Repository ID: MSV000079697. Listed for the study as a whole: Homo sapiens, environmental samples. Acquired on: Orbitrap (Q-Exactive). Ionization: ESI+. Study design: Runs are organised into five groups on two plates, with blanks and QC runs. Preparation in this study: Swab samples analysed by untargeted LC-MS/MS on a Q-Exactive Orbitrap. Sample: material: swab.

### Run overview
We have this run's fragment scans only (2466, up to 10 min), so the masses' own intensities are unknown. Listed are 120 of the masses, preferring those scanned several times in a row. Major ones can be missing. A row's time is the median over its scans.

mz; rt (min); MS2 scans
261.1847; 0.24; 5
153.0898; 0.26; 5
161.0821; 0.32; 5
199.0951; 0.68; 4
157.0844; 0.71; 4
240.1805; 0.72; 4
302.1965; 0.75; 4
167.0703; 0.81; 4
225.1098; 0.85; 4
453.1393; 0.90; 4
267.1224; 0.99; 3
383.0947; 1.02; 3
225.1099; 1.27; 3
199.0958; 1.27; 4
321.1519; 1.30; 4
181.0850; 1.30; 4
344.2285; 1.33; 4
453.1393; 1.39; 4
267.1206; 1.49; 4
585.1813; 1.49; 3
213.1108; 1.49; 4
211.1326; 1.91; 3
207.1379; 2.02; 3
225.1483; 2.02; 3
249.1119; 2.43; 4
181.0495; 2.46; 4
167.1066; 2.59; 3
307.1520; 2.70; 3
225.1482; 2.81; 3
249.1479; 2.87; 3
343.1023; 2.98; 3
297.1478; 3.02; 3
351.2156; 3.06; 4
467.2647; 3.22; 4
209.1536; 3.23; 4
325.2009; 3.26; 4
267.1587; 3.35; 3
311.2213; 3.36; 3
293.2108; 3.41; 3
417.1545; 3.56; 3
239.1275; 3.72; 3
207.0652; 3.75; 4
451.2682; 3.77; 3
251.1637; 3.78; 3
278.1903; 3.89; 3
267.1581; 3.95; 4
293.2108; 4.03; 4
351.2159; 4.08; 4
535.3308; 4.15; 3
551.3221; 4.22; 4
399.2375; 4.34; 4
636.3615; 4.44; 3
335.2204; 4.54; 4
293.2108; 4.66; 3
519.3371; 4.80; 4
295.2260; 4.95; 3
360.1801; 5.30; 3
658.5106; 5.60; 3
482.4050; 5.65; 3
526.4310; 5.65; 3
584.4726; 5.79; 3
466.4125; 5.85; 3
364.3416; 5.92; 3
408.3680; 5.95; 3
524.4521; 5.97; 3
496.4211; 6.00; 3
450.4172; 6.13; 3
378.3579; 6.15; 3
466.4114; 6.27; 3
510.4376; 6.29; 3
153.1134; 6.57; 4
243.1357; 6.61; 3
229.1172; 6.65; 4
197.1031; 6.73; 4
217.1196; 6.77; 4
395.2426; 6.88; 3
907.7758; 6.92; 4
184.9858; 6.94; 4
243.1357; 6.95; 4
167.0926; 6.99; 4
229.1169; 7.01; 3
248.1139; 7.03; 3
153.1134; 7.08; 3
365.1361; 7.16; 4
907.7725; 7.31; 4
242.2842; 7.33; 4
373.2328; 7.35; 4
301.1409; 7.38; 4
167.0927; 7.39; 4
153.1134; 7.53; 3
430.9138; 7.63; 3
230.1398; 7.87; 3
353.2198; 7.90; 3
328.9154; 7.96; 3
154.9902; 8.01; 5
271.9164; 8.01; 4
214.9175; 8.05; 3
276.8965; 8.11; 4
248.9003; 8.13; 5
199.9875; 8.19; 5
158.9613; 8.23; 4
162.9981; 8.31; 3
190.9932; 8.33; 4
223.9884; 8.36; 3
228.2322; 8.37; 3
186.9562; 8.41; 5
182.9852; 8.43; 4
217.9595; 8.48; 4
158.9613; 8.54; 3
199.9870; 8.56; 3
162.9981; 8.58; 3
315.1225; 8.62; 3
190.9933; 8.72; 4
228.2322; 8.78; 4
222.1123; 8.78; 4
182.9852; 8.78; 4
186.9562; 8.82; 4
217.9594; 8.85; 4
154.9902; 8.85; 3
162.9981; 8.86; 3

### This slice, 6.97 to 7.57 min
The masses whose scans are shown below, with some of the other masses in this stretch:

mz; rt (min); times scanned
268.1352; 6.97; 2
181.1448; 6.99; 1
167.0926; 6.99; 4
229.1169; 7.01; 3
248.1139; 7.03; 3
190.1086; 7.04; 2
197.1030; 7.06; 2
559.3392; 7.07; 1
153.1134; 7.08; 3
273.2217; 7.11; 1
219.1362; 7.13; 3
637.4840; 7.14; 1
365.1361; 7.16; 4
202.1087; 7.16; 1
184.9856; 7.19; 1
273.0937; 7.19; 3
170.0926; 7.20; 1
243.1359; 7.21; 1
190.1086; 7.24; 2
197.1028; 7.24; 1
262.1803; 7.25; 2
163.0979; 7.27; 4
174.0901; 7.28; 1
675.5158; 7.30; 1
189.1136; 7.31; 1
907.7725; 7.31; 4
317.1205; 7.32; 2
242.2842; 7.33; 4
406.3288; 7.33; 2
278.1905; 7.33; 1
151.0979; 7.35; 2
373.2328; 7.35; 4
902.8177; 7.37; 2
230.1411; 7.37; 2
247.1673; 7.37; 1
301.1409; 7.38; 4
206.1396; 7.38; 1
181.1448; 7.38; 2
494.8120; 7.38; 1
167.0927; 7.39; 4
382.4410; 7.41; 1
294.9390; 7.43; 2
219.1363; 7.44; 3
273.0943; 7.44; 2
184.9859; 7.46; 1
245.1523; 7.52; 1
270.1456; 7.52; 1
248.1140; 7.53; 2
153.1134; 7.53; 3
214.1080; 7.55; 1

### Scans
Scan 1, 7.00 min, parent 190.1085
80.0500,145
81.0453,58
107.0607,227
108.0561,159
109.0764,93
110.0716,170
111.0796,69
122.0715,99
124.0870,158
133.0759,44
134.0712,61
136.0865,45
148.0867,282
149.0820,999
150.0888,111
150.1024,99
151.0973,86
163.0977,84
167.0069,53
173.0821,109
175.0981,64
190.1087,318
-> The ion is C9H12N5+.

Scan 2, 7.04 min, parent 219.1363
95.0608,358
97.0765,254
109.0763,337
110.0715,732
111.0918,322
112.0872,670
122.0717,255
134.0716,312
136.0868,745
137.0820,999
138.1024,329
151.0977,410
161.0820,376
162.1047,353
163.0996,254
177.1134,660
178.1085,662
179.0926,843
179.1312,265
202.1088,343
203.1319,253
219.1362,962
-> The ion is C10H15N6+.

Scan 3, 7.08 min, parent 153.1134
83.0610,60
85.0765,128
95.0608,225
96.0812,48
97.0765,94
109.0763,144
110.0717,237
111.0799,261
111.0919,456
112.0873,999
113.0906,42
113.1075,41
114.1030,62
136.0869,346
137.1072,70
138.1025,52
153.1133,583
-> The ion is C7H13N4+.

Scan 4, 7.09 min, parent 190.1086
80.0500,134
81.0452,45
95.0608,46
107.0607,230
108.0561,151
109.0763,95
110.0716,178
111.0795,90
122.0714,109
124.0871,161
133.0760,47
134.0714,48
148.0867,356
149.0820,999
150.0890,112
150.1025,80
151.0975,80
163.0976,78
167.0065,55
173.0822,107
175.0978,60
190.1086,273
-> Assigned ions: 149.0820 C7H9N4+, 148.0867 C8H10N3+, 107.0607 C6H7N2+. The ion is C9H12N5+.

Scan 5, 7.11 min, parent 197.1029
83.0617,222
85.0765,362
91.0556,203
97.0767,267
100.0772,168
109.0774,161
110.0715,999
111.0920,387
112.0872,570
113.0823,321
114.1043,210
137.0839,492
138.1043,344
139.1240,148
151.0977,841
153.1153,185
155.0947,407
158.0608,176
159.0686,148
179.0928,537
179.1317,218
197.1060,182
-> Peaks explained: 179.0928 C8H11N4O+, 151.0977 C7H11N4+, 112.0872 C5H10N3+, 111.0920 C6H11N2+, 110.0715 C5H8N3+, 85.0765 C4H9N2+. Likely formula C8H12N4O2 ([M+H]+, ion C8H13N4O2+).
Candidates for C8H12N4O2 [M+H]+, with the chance of each: 2-acetamido-3-(1H-imidazol-5-yl)propanamide, CC(=O)NC(Cc1cnc[nH]1)C(N)=O, p=9% | N-acetyl-2-amino-3-(1H-imidazol-5-yl)propanamide, CC(=O)NC(=O)C(N)Cc1cnc[nH]1, p=6% | CC(=N)NC(Cc1cnc[nH]1)C(=O)O (in silico), p=3% | none of these, p=82%

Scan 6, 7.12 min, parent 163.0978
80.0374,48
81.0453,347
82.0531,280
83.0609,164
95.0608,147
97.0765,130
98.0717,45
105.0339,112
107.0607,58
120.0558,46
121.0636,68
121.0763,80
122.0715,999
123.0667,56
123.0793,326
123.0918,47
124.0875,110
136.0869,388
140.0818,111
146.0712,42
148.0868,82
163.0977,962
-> Fragment formulas: 136.0869 C7H10N3+, 122.0715 C6H8N3+. The ion is C8H11N4+.

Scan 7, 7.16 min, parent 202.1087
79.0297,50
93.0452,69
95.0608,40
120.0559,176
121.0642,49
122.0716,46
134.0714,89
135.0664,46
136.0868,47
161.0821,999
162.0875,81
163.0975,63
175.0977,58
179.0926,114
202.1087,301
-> The ion is C10H12N5+.

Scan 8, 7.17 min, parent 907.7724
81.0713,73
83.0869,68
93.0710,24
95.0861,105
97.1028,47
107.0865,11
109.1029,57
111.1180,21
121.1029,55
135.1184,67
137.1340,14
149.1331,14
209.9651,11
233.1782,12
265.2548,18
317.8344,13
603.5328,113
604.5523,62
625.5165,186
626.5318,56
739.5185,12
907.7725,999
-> Tentative: TG 54:3 (C57H104O6, [M+Na]+). Only the total of carbons and double bonds is known.

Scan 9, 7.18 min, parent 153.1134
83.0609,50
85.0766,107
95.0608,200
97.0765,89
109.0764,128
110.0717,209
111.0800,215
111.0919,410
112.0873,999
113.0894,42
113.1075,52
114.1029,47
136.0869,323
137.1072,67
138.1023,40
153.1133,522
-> Fragments: 136.0869 C7H10N3+, 112.0873 C5H10N3+, 111.0919 C6H11N2+, 110.0717 C5H8N3+, 109.0764 C6H9N2+, 95.0608 C5H7N2+. The ion is C7H13N4+.

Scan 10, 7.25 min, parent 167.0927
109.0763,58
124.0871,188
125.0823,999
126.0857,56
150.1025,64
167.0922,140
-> Likely formula C7H10N4O ([M+H]+, ion C7H11N4O+). Likely class: Organonitrogen compounds.
Candidates for C7H10N4O [M+H]+, with the chance of each: CC(=O)Nc1nc(C)nc(C)n1 (in silico), p=6% | CC(=O)Nc1nnc(C)c(C)n1 (in silico), p=5% | N-[6-(methylamino)pyrimidin-4-yl]acetamide, CNc1cc(NC(C)=O)ncn1, p=4% | none of these, p=85%

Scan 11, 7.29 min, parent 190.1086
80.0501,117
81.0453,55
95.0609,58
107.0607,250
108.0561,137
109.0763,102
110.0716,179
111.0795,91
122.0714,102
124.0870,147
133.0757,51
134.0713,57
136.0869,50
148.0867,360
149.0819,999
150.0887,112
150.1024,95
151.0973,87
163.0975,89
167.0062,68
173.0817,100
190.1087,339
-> Assigned ions: 149.0819 C7H9N4+, 148.0867 C8H10N3+. The ion is C9H12N5+.

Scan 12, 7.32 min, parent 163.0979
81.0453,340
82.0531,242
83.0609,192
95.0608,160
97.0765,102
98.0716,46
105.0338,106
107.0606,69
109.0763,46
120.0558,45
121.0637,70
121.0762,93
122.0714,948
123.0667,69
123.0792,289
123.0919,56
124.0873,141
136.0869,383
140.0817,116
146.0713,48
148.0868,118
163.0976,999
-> The ion is C8H11N4+.

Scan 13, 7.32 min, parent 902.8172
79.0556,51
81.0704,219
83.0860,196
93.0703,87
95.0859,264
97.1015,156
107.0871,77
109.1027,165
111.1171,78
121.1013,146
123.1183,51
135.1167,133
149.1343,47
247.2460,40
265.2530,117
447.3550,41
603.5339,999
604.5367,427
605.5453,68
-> triacylglycerol; TG 54:3; C57H104O6; [M+NH4]+. Only the total of carbons and double bonds is known.

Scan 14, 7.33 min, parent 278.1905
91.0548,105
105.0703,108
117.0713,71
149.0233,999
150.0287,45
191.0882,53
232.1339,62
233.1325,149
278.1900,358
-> Assigned ions: 233.1325 C18H17+, 105.0703 C8H9+, 91.0548 C7H7+. The ion is C20H24N+. Some main peaks are unassigned, so the spectrum may be mixed.

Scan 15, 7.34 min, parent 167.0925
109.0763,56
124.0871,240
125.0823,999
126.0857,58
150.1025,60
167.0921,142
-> Fragment formulas: 125.0823 C5H9N4+, 124.0871 C6H10N3+, 109.0763 C6H9N2+. Likely formula C7H10N4O ([M+H]+, ion C7H11N4O+).
Candidates for C7H10N4O [M+H]+, with the chance of each: CC(=O)Nc1nc(C)nc(C)n1 (in silico), p=6% | CC(=O)Nc1nnc(C)c(C)n1 (in silico), p=5% | N-[6-(methylamino)pyrimidin-4-yl]acetamide, CNc1cc(NC(C)=O)ncn1, p=4% | none of these, p=85%

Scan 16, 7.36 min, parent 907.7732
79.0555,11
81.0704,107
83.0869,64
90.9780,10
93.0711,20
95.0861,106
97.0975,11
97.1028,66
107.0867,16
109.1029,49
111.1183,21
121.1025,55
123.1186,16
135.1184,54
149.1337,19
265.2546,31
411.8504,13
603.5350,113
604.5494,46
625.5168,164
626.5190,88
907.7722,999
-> Level 3: C57H104O6 | [M+Na]+ | TG 54:3 or isomer. Only the total of carbons and double bonds is known. Class: triacylglycerol.

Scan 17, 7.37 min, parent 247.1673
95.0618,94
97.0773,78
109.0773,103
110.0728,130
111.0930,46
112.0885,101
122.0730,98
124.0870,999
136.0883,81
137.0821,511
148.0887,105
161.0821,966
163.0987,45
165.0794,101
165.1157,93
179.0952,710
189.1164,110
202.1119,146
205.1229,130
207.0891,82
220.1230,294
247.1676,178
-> Tentative composition C12H19N6+. This ion alone may not settle the call.

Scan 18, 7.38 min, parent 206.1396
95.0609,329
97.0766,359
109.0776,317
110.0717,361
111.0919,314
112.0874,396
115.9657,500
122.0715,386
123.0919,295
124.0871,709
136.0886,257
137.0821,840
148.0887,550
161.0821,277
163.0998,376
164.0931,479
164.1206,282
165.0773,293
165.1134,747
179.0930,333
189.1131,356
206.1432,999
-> Ranked ion formulas (unconfirmed): C10H16N5+ 0.65. Losses from the precursor: NH3 to 189.1131, C3H6 to 164.0931, C2H7N to 161.0821. Low-mass fragments fit 124.0871 C6H10N3+, 122.0715 C6H8N3+, 111.0919 C6H11N2+, 97.0766 C5H9N2+, 95.0609 C5H7N2+.

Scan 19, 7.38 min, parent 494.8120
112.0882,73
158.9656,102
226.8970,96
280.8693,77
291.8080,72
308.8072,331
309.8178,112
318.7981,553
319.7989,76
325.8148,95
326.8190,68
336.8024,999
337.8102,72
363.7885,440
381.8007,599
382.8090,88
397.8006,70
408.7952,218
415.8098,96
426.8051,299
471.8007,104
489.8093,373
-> Likely inorganic or metal-containing ion.

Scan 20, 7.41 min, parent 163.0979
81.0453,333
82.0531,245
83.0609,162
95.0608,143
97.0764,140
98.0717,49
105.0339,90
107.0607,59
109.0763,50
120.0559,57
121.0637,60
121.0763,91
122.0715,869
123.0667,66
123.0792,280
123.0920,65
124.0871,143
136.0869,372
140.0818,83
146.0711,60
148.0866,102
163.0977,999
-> The ion is C8H11N4+.

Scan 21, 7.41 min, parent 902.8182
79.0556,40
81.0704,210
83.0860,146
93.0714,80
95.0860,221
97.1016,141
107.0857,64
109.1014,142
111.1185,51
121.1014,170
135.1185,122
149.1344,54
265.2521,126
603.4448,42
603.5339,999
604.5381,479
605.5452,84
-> Level 3: TG 54:3 | C57H104O6 | [M+NH4]+. Only the total of carbons and double bonds is known.

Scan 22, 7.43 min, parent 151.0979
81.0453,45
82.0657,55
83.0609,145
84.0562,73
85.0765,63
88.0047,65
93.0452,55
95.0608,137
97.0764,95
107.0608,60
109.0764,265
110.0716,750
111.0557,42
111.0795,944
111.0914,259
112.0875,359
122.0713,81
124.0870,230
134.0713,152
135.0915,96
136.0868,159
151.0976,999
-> The ion is C7H11N4+.

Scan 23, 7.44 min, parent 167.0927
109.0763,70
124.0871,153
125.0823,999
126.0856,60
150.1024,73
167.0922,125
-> Peaks explained: 125.0823 C5H9N4+, 124.0871 C6H10N3+, 109.0763 C6H9N2+. Likely formula C7H10N4O ([M+H]+, ion C7H11N4O+). Likely class: Organonitrogen compounds.
Candidates for C7H10N4O [M+H]+, with the chance of each: CC(=O)Nc1nc(C)nc(C)n1 (in silico), p=6% | CC(=O)Nc1nnc(C)c(C)n1 (in silico), p=5% | N-[6-(methylamino)pyrimidin-4-yl]acetamide, CNc1cc(NC(C)=O)ncn1, p=4% | none of these, p=85%

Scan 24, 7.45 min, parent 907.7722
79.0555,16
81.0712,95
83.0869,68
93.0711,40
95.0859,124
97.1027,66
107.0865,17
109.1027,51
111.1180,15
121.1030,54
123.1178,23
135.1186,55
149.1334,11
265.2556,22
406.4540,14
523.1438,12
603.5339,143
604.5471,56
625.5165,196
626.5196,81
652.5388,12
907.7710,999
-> Tentative: TG 54:3 (C57H104O6, [M+Na]+).

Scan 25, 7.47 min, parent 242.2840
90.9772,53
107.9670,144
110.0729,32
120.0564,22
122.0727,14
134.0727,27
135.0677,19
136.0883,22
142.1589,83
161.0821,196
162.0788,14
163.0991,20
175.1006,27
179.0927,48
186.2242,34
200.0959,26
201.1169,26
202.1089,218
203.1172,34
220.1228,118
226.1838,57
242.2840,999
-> Tentative composition C16H36N+.

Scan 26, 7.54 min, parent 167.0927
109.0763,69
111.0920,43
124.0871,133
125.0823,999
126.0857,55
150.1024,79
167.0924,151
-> Likely formula C7H10N4O ([M+H]+, ion C7H11N4O+). Likely class: Organonitrogen compounds.
Candidates for C7H10N4O [M+H]+, with the chance of each: CC(=O)Nc1nc(C)nc(C)n1 (in silico), p=6% | CC(=O)Nc1nnc(C)c(C)n1 (in silico), p=5% | N-[6-(methylamino)pyrimidin-4-yl]acetamide, CNc1cc(NC(C)=O)ncn1, p=4% | none of these, p=85%

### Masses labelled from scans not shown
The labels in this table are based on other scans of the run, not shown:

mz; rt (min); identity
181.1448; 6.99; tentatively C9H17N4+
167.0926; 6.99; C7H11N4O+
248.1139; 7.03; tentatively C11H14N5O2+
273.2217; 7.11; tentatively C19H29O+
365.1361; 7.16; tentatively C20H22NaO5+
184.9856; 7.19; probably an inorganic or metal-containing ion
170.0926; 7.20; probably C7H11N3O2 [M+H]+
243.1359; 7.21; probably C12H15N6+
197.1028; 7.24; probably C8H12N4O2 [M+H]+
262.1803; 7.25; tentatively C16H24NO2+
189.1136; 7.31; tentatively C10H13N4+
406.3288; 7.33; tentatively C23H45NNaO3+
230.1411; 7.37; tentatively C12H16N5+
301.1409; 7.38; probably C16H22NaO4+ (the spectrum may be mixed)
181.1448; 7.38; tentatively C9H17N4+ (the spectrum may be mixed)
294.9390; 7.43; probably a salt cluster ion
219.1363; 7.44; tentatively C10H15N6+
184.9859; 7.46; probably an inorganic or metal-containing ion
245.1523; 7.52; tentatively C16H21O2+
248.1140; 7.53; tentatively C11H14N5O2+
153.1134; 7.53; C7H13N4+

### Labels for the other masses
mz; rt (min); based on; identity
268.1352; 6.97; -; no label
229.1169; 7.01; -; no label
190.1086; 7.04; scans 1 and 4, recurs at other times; C9H12N5+ (perhaps background, or a peak's tail)
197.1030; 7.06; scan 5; probably C8H12N4O2 [M+H]+
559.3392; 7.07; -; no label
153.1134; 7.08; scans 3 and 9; C7H13N4+
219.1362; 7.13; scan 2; C10H15N6+
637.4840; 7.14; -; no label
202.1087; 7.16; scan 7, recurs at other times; C10H12N5+ (perhaps background, or a peak's tail)
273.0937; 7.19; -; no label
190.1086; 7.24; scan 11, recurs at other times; C9H12N5+ (perhaps background, or a peak's tail)
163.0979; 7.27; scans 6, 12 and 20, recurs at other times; C8H11N4+ (perhaps background, or a peak's tail)
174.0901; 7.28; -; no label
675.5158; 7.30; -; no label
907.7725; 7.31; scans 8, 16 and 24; tentatively TG 54:3 or an isomer, C57H104O6 [M+Na]+
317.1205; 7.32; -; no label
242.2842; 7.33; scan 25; tentatively C16H36N+
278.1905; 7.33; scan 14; probably C20H24N+ (the spectrum may be mixed)
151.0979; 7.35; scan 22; C7H11N4+
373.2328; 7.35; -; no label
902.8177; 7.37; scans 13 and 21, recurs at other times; TG 54:3, C57H104O6 [M+NH4]+ (perhaps background, or a peak's tail)
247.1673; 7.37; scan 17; tentatively C12H19N6+
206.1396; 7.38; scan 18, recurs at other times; no label (perhaps background, or a peak's tail)
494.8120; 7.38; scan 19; probably an inorganic or metal-containing ion
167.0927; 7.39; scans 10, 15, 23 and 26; probably C7H10N4O [M+H]+
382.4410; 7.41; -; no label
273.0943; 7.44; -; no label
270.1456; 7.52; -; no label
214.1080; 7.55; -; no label